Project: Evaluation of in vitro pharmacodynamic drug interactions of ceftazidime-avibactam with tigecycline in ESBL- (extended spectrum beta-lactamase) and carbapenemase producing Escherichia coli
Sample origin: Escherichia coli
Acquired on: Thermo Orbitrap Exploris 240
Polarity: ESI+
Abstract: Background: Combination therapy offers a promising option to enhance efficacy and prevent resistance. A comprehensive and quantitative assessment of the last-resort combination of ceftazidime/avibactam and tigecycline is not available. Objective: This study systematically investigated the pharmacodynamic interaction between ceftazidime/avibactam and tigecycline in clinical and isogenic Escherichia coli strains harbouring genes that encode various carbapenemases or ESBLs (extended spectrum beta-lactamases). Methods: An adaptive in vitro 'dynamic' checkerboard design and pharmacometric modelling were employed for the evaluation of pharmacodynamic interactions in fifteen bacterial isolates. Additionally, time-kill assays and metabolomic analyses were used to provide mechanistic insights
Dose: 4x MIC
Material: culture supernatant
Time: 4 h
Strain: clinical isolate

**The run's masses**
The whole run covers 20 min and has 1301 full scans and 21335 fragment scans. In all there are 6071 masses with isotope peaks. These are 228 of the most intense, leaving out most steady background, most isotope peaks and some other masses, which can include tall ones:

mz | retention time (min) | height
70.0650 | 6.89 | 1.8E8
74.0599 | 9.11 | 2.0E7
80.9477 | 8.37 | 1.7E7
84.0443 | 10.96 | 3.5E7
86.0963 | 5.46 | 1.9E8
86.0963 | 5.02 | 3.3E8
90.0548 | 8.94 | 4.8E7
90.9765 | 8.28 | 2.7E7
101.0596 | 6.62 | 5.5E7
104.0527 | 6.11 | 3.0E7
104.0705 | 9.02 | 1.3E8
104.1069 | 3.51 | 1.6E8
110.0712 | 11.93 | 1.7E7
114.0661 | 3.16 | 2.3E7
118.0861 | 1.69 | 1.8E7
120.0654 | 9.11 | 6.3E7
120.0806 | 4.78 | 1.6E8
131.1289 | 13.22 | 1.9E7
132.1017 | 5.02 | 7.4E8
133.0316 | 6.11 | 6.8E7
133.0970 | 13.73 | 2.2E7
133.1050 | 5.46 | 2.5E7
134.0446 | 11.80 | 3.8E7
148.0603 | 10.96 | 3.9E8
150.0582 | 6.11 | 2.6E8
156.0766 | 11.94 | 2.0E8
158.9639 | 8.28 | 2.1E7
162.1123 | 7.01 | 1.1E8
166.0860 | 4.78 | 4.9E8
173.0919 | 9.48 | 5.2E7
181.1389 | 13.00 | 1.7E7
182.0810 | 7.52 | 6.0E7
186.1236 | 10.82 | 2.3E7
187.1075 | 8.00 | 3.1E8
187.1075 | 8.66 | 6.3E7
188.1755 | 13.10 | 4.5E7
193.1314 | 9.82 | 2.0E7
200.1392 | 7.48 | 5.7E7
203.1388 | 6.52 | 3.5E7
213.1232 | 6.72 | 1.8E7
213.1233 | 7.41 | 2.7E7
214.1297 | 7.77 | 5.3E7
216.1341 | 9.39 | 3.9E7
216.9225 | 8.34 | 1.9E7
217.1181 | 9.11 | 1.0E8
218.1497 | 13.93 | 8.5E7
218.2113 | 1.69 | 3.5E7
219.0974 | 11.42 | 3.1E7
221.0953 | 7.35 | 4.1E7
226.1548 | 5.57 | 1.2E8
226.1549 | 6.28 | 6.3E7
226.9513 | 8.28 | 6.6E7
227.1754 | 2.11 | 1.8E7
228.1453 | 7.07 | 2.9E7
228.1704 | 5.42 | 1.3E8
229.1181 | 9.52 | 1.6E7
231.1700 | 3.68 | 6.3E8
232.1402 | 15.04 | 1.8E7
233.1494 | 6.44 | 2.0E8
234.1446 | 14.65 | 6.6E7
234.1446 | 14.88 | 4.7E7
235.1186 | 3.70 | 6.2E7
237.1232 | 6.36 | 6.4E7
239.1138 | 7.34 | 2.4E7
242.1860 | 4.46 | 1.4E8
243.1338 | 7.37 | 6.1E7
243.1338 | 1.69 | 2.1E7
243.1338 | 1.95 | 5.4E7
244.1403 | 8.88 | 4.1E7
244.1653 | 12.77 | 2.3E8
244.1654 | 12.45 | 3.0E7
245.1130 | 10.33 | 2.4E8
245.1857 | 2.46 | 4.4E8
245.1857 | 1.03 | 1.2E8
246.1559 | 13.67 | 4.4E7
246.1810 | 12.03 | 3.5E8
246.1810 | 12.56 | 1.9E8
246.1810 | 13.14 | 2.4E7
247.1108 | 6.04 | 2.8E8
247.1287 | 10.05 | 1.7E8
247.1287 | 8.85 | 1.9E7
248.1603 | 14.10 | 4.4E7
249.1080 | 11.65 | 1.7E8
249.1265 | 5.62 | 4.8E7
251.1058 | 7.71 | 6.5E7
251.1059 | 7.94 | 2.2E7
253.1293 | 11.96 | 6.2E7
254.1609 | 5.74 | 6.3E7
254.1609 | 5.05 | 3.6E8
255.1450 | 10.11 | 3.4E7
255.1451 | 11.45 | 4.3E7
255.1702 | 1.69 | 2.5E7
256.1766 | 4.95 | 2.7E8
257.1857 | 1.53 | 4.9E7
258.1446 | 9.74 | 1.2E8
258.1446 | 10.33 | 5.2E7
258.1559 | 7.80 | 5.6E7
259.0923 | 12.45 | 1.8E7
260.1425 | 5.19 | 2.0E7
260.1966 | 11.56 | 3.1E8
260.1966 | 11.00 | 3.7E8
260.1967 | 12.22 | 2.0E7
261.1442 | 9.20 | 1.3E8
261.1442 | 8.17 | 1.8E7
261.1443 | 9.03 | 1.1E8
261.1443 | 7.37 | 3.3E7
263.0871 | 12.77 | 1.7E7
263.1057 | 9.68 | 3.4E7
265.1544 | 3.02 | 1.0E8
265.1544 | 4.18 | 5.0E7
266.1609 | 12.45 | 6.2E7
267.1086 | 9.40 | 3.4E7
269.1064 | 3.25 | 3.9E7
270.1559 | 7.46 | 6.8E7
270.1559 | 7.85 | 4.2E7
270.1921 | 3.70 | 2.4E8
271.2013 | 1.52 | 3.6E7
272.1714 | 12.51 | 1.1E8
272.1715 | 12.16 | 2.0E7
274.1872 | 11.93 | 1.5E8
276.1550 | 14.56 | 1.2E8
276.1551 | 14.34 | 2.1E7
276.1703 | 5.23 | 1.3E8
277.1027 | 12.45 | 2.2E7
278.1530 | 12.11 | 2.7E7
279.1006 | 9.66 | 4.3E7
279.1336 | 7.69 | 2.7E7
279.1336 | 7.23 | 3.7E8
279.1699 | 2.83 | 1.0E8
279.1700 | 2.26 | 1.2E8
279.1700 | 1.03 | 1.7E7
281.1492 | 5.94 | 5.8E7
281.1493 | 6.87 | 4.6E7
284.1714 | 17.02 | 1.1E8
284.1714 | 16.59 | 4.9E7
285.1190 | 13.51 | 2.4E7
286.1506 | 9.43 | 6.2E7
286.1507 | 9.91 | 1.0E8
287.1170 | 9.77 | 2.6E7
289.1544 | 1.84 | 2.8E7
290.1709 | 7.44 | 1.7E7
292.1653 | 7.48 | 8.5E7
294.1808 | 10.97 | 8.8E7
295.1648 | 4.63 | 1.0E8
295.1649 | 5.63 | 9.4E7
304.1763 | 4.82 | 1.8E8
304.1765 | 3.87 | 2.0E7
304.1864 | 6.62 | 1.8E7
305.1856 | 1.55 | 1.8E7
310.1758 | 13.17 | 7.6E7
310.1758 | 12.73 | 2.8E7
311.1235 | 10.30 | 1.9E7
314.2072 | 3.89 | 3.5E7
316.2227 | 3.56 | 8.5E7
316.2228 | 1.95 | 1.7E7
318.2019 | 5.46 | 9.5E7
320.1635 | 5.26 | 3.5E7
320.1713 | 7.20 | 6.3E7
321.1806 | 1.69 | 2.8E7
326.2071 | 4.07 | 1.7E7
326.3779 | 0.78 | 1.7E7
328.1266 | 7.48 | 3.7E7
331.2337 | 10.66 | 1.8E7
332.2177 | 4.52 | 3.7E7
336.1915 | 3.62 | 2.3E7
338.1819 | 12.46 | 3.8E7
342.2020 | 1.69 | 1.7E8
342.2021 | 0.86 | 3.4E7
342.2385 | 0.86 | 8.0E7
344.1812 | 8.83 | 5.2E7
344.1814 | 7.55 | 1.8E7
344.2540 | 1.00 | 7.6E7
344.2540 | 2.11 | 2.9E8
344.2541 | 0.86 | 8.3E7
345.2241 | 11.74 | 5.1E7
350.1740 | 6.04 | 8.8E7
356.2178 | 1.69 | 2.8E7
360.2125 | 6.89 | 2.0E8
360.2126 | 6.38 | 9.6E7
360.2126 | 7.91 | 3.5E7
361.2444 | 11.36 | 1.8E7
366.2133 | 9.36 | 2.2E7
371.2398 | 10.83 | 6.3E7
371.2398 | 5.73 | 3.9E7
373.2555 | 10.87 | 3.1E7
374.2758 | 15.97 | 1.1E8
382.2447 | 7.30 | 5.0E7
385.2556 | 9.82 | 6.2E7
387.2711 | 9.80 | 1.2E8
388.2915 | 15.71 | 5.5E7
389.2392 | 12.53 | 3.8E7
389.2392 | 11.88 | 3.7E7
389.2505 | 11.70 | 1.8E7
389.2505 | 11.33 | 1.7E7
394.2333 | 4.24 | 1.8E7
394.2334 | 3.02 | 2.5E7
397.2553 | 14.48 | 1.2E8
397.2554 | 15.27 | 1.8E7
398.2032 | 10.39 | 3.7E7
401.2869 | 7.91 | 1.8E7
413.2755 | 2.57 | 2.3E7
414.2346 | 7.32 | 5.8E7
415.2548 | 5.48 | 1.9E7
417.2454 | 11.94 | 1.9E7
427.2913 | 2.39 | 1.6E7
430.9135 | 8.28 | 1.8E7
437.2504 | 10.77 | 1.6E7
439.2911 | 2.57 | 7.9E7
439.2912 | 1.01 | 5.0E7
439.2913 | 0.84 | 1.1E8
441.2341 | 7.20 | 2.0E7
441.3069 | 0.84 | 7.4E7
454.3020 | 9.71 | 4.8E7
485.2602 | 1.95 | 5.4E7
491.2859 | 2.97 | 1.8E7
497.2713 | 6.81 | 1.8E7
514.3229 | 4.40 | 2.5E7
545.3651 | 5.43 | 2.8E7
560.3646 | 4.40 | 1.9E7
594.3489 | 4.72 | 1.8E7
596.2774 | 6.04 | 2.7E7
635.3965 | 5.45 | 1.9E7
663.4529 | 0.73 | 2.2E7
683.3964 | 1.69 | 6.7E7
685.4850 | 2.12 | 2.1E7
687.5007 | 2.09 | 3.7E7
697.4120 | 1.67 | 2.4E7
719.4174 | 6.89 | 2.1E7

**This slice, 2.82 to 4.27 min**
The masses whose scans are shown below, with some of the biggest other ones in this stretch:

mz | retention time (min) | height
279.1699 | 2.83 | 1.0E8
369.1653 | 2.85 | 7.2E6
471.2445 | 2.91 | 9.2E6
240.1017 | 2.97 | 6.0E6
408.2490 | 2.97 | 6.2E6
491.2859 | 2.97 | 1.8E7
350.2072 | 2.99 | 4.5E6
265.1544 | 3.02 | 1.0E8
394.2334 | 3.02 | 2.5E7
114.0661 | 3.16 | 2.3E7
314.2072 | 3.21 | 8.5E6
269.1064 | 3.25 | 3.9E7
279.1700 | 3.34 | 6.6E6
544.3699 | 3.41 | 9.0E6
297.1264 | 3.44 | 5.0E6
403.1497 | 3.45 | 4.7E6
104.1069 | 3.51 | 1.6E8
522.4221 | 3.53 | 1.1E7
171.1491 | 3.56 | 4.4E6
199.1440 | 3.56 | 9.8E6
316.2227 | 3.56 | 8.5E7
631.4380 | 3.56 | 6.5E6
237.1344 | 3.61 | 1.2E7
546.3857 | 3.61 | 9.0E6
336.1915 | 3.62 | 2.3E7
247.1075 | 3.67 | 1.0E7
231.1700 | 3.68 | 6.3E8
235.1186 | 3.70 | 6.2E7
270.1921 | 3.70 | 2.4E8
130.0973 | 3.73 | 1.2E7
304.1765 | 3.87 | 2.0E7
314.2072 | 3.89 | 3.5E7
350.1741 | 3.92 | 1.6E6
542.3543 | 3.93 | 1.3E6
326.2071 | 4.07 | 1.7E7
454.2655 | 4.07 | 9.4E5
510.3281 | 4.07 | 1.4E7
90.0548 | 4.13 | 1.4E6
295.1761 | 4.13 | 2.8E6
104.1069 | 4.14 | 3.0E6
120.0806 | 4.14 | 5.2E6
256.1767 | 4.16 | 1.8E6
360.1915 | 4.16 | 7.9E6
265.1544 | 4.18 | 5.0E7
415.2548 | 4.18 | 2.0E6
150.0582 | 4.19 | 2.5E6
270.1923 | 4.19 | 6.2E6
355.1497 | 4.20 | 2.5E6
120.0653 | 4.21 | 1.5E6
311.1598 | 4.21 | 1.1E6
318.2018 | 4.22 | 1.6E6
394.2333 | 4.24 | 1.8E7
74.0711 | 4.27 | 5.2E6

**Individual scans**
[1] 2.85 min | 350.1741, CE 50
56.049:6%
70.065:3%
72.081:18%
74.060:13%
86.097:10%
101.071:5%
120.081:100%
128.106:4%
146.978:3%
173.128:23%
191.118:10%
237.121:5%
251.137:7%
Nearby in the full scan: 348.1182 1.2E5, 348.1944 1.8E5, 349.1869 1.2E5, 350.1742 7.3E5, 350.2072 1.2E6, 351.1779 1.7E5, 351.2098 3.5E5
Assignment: Tentative composition C14H28N3O5S+. The call may need more than this one scan. The spectrum may be mixed.
Possible structures for C14H27N3O5S [M+H]+ (probability): Thr-Val-Met, CSCCC(NC(=O)C(NC(=O)C(N)C(C)O)C(C)C)C(=O)O: 28% | none of these: 72%
Assigned peaks: 56.049 C3H6N+ | 72.081 C4H10N+ | 74.060 C3H8NO+ | 86.097 C5H12N+ | 101.071 C4H9N2O+ | 120.081 C8H10N+ | 173.128 C8H17N2O2+ | 191.118 C11H15N2O+

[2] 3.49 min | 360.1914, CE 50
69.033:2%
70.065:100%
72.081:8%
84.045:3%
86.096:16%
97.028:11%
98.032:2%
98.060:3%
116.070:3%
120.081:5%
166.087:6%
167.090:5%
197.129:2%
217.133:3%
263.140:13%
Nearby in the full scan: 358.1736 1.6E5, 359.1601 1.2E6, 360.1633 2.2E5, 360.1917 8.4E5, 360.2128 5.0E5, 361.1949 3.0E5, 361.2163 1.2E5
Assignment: [M+H]+ of C19H25N3O4; probably Pro-Pro-Phe, O=C(O)C(Cc1ccccc1)NC(=O)C1CCCN1C(=O)C1CCCN1 or a near isomer. Likely class: Polypeptides.
Assigned peaks: 70.065 C4H8N+ | 72.081 C4H10N+ | 86.096 C5H12N+ | 97.028 C5H5O2+ | 120.081 C8H10N+ | 166.087 C9H12NO2+ | 263.140 C14H19N2O3+ (C5H7NO lost)

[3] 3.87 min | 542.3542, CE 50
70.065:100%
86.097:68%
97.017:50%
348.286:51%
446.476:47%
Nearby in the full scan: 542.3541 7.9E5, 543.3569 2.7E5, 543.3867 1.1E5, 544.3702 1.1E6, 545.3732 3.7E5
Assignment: Tentative composition C26H48N5O7+.
Assigned peaks: 70.065 C4H8N+ | 86.097 C5H12N+ | 348.286 C17H38N3O4+

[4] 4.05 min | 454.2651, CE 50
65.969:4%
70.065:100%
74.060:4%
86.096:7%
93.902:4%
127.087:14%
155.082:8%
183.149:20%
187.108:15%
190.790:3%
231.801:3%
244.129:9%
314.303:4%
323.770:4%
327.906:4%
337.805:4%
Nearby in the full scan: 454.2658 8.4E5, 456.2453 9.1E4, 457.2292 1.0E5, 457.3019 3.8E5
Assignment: Ion C21H36N5O6+, likely [M+H]+ of C21H35N5O6; structure open.
Assigned peaks: 70.065 C4H8N+ | 86.096 C5H12N+ | 127.087 C6H11N2O+ | 155.082 C7H11N2O2+ | 183.149 C10H19N2O+ | 187.108 C8H15N2O3+ | 244.129 C10H18N3O4+

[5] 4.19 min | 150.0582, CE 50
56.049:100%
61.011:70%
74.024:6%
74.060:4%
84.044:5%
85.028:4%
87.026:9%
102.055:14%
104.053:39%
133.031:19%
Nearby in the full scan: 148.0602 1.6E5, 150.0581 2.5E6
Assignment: C5H11NO2S, seen as [M+H]+. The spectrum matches Methionine, CSCCC(N)C(=O)O (MSI level 2).
Assigned peaks: 56.049 C3H6N+ (C2H6O2S lost) | 61.011 C2H5S+ (C3H7NO2 lost) | 74.024 C2H4NO2+ (C3H8S lost) | 74.060 C3H8NO+ (C2H4OS lost) | 84.044 C4H6NO+ | 85.028 C4H5O2+ | 87.026 C4H7S+ (CH5NO2 lost) | 102.055 C4H8NO2+ (CH4S lost) | 104.053 C4H10NS+ (CH2O2 lost) | 133.031 C5H9O2S+ (NH3 lost)

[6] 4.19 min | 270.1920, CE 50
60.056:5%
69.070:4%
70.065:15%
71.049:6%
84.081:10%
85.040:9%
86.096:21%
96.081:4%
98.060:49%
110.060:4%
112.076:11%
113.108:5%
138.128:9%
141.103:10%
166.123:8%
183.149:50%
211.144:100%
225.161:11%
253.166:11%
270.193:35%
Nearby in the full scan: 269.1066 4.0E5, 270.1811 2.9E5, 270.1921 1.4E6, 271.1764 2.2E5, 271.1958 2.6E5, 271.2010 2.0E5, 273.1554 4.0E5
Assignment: Ion C12H24N5O2+, likely [M+H]+ of C12H23N5O2; structure open. Likely class: Carboxylic acids and derivatives.
Possible structures for C12H23N5O2 [M+H]+ (probability): cyclo(L-Leu-Arg), CC(C)CC1NC(=O)C(CCCNC(=N)N)NC1=O: 44% | CCC(C)C1NC(=O)C(CCCNC(=N)N)NC1=O (in silico): 7% | none of these: 49%
Assigned peaks: 69.070 C5H9+ | 70.065 C4H8N+ | 71.049 C4H7O+ | 84.081 C5H10N+ | 85.040 C3H5N2O+ | 86.096 C5H12N+ | 96.081 C6H10N+ | 98.060 C5H8NO+ | 112.076 C6H10NO+ | 113.108 C6H13N2+ | 138.128 C9H16N+ | 141.103 C7H13N2O+ | 166.123 C10H16NO+ | 183.149 C10H19N2O+ (C2H5N3O lost) | 211.144 C11H19N2O2+ (CH5N3 lost) | 253.166 C12H21N4O2+ (NH3 lost) | 270.193 precursor

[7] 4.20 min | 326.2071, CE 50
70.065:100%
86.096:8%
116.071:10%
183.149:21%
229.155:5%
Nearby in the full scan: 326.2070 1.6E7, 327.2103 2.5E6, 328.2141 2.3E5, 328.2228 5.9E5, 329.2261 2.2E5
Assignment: Ion C16H28N3O4+, likely [M+H]+ of C16H27N3O4; structure open.
Possible structures for C16H27N3O4 [M+H]+ (probability): Pro-Ile-Pro, CCC(C)C(NC(=O)C1CCCN1)C(=O)N1CCCC1C(=O)O: 16% | Ile-Pro-Pro, CCC(C)C(N)C(=O)N1CCCC1C(=O)N1CCCC1C(=O)O: 8% | Pro-Leu-Pro, CC(C)CC(NC(=O)C1CCCN1)C(=O)N1CCCC1C(=O)O: 7% | none of these: 69%
Assigned peaks: 70.065 C4H8N+ | 86.096 C5H12N+ | 116.071 C5H10NO2+ | 183.149 C10H19N2O+ | 229.155 C11H21N2O3+ (C5H7NO lost)

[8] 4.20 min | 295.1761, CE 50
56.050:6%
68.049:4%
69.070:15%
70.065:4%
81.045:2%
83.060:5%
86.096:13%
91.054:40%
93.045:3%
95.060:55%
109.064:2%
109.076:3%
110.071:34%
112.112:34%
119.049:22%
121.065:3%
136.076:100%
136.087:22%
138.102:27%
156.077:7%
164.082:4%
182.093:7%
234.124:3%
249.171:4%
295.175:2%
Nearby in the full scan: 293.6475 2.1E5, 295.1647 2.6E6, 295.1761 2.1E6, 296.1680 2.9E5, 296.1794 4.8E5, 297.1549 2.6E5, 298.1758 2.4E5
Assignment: Tentative composition C14H23N4O3+. The spectrum may be mixed.
Assigned peaks: 56.050 C3H6N+ | 69.070 C5H9+ | 83.060 C4H7N2+ | 86.096 C5H12N+ | 91.054 C7H7+ | 95.060 C5H7N2+ | 110.071 C5H8N3+ | 112.112 C7H14N+ | 119.049 C8H7O+ | 136.076 C8H10NO+ | 136.087 C7H10N3+ | 138.102 C7H12N3+ | 156.077 C6H10N3O2+ | 182.093 C8H12N3O2+ | 295.175 precursor

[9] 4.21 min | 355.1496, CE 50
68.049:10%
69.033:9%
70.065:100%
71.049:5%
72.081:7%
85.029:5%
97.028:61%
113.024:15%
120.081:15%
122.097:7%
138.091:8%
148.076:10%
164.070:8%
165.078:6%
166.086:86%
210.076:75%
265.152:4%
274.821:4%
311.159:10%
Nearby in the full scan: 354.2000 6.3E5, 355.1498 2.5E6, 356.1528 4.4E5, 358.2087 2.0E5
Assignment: Ion C16H23N2O7+, likely [M+H]+ of C16H22N2O7; structure open.
Assigned peaks: 68.049 C4H6N+ | 69.033 C4H5O+ | 70.065 C4H8N+ | 71.049 C4H7O+ | 72.081 C4H10N+ | 85.029 C4H5O2+ | 97.028 C5H5O2+ | 113.024 C5H5O3+ | 120.081 C8H10N+ | 122.097 C8H12N+ | 138.091 C8H12NO+ | 148.076 C9H10NO+ | 164.070 C9H10NO2+ | 166.086 C9H12NO2+ | 210.076 C10H12NO4+

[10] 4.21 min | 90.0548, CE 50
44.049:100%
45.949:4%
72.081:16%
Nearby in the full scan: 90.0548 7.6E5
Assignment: Ion formula C3H8NO2+; adduct and structure open. May be an in-source fragment.
Assigned peaks: 44.049 C2H6N+ (CH2O2 lost)

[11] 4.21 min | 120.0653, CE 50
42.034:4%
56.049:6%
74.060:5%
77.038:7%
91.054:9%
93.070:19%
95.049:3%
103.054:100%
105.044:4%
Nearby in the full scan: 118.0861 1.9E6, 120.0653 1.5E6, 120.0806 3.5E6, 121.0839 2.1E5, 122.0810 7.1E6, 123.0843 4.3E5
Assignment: Ion formula C4H10NO3+; adduct and structure open. The spectrum may be mixed.

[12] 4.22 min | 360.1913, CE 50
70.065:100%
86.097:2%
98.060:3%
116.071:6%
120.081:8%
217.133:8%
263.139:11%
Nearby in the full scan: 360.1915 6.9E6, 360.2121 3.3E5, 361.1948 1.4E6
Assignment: [M+H]+ of C19H25N3O4; probably Pro-Pro-Phe, O=C(O)C(Cc1ccccc1)NC(=O)C1CCCN1C(=O)C1CCCN1 or a near isomer.
Assigned peaks: 70.065 C4H8N+ | 116.071 C5H10NO2+ | 120.081 C8H10N+ | 217.133 C13H17N2O+ | 263.139 C14H19N2O3+ (C5H7NO lost)

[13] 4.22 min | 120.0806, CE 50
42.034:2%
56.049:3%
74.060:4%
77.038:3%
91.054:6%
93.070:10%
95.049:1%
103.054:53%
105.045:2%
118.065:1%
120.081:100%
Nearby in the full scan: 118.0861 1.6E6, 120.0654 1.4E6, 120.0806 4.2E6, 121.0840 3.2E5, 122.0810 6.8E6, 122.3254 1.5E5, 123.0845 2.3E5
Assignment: Ion formula C8H10N+; adduct and structure open. May be an in-source fragment.
Assigned peaks: 56.049 C3H6N+ (C5H4 lost) | 77.038 C6H5+ (C2H5N lost) | 91.054 C7H7+ (CH3N lost) | 93.070 C7H9+ (HCN lost) | 103.054 C8H7+ (NH3 lost) | 120.081 precursor

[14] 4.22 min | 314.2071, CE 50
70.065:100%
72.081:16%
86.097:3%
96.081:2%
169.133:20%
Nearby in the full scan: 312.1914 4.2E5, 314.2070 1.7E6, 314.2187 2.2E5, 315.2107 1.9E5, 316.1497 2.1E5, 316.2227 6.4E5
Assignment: [M+H]+ of C15H27N3O4; a weak lead is Pro-Val-Val, CC(C)C(NC(=O)C(NC(=O)C1CCCN1)C(C)C)C(=O)O or something close to it.
Assigned peaks: 70.065 C4H8N+ | 72.081 C4H10N+ | 169.133 C9H17N2O+

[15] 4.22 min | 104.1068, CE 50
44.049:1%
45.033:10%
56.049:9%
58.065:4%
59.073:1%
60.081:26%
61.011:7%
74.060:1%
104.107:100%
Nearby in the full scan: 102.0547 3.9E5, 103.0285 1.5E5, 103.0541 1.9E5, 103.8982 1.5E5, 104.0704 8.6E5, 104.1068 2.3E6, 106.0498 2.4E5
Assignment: [M]+ of C5H14NO. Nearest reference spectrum Choline, OCC[N+](C)(C)C; the fit is partial, so an isomer is as likely.
Assigned peaks: 44.049 C2H6N+ (C3H8O lost) | 45.033 C2H5O+ (C3H9N lost) | 58.065 C3H8N+ (C2H6O lost) | 60.081 C3H10N+ (C2H4O lost) | 104.107 precursor

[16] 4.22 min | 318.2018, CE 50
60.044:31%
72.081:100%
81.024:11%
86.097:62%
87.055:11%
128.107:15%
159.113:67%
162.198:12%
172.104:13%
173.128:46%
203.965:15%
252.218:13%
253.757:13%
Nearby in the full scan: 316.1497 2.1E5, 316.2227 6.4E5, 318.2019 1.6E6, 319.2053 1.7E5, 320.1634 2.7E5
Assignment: Ion C14H28N3O5+, likely [M+H]+ of C14H27N3O5; structure open.
Possible structures for C14H27N3O5 [M+H]+ (probability): Ser-Val-Leu, CC(C)CC(NC(=O)C(NC(=O)C(N)CO)C(C)C)C(=O)O: 12% | Ser-Leu-Val, CC(C)CC(NC(=O)C(N)CO)C(=O)NC(C(=O)O)C(C)C: 6% | Ser-Val-Ile, CCC(C)C(NC(=O)C(NC(=O)C(N)CO)C(C)C)C(=O)O: 4% | none of these: 78%
Assigned peaks: 60.044 C2H6NO+ | 72.081 C4H10N+ | 86.097 C5H12N+ | 87.055 C3H7N2O+ | 128.107 C7H14NO+ | 159.113 C7H15N2O2+ | 173.128 C8H17N2O2+

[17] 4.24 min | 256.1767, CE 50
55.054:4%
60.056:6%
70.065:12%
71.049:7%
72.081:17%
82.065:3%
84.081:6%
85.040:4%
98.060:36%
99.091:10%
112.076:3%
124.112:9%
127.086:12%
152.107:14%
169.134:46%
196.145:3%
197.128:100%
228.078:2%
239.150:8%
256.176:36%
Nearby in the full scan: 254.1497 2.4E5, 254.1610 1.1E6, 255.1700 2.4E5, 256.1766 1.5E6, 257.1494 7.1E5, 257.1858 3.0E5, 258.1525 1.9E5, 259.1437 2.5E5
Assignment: Ion C11H22N5O2+, likely [M+H]+ of C11H21N5O2; structure open.
Possible structures for C11H21N5O2 [M+H]+ (probability): CC(C)C1NC(=O)C(CCCNC(=N)N)NC1=O (in silico): 20% | none of these: 80%
Assigned peaks: 70.065 C4H8N+ | 71.049 C4H7O+ | 72.081 C4H10N+ | 84.081 C5H10N+ | 98.060 C5H8NO+ | 99.091 C5H11N2+ | 124.112 C8H14N+ | 127.086 C6H11N2O+ | 152.107 C9H14NO+ | 169.134 C9H17N2O+ (C2H5N3O lost) | 197.128 C10H17N2O2+ (CH5N3 lost) | 239.150 C11H19N4O2+ (NH3 lost) | 256.176 precursor

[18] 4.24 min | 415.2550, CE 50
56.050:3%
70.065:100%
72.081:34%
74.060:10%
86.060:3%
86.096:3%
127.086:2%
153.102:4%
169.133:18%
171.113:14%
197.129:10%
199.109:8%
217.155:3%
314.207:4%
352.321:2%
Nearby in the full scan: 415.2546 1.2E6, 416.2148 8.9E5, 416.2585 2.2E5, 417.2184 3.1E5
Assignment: Ion C19H35N4O6+, likely [M+H]+ of C19H34N4O6; structure open.
Possible structures for C19H34N4O6 [M+H]+ (probability): CC(C)C(NC(=O)C(NC(=O)C1CCCN1C(=O)C(N)C(C)O)C(C)C)C(=O)O (in silico): 21% | none of these: 79%
Assigned peaks: 70.065 C4H8N+ | 72.081 C4H10N+ | 74.060 C3H8NO+ | 169.133 C9H17N2O+ | 171.113 C8H15N2O2+ | 197.129 C10H17N2O2+ | 199.109 C9H15N2O3+

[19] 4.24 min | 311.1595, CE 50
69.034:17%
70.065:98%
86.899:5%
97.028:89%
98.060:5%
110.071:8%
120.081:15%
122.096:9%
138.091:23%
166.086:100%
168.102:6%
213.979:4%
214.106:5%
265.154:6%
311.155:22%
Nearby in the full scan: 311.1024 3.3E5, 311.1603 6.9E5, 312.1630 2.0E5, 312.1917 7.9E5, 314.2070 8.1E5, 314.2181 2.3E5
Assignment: Ion formula C15H23N2O5+; adduct and structure open.
Assigned peaks: 69.034 C4H5O+ | 70.065 C4H8N+ | 97.028 C5H5O2+ | 98.060 C5H8NO+ | 120.081 C8H10N+ | 122.096 C8H12N+ | 138.091 C8H12NO+ | 166.086 C9H12NO2+ | 168.102 C9H14NO2+ | 214.106 C10H16NO4+ (C5H7NO lost) | 265.154 C14H21N2O3+ (CH2O2 lost)

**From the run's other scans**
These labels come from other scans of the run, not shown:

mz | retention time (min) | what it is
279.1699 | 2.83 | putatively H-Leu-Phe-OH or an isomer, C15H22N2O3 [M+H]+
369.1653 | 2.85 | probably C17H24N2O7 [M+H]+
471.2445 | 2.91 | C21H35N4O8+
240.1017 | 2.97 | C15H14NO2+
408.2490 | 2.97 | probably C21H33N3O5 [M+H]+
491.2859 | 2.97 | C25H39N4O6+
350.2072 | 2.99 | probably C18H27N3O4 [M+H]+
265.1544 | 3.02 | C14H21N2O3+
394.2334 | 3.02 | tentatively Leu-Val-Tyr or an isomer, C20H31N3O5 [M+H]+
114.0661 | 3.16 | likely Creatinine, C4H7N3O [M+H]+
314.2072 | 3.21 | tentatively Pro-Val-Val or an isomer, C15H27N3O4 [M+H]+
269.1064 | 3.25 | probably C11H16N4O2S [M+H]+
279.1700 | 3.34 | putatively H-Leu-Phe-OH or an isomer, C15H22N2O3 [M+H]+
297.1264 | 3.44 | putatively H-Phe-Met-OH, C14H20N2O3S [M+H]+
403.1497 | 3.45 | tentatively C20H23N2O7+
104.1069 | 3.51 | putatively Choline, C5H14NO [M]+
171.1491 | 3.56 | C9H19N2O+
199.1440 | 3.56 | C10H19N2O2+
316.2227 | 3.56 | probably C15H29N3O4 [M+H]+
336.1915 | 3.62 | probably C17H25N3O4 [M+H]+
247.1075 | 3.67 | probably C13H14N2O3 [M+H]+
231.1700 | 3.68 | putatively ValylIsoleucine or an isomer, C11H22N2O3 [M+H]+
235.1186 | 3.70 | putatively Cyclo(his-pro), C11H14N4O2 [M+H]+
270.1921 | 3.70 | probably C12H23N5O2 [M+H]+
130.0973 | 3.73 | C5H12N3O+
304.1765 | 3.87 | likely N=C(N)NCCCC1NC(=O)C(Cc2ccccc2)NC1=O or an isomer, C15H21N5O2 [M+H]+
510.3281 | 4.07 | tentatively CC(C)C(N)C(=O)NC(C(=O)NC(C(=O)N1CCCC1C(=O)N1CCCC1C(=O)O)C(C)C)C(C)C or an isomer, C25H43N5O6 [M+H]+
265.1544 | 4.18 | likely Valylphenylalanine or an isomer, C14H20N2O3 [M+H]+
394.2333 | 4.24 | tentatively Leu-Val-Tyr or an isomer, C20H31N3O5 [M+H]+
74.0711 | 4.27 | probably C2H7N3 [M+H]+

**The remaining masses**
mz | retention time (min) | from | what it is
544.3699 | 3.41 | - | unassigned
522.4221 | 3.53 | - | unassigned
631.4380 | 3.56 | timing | probably [2M+H]+ of the molecule that gives 316.2227 (C15H29N3O4)
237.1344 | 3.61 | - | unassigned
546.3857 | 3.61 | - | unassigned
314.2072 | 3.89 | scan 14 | tentatively Pro-Val-Val or an isomer, C15H27N3O4 [M+H]+
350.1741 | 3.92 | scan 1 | tentatively C14H28N3O5S+ (the spectrum may be mixed)
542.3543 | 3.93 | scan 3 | tentatively C26H48N5O7+
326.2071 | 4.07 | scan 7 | probably C16H27N3O4 [M+H]+
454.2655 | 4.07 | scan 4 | probably C21H35N5O6 [M+H]+
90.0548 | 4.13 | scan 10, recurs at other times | C3H8NO2+ (perhaps background, or a peak's tail)
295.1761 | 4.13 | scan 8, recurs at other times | tentatively C14H23N4O3+ (the spectrum may be mixed) (perhaps background, or a peak's tail)
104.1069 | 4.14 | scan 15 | tentatively Choline or an isomer, C5H14NO [M]+
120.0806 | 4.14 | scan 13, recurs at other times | C8H10N+ (perhaps background, or a peak's tail)
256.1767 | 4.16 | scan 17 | probably C11H21N5O2 [M+H]+
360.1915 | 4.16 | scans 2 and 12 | likely Pro-Pro-Phe or an isomer, C19H25N3O4 [M+H]+
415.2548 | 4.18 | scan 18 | probably C19H34N4O6 [M+H]+
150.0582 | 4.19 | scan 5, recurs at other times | putatively Methionine, C5H11NO2S [M+H]+ (perhaps background, or a peak's tail)
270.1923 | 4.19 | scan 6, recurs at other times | probably C12H23N5O2 [M+H]+ (perhaps background, or a peak's tail)
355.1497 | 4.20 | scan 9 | probably C16H22N2O7 [M+H]+
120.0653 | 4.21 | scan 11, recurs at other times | probably C4H10NO3+ (the spectrum may be mixed) (perhaps background, or a peak's tail)
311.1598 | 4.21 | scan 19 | C15H23N2O5+
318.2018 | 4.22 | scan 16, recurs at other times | probably C14H27N3O5 [M+H]+ (perhaps background, or a peak's tail)

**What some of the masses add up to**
- At 3.56 min, 2 masses probably come from one molecule, C15H29N3O4: 316.2227 [M+H]+ and 631.4380 [2M+H]+.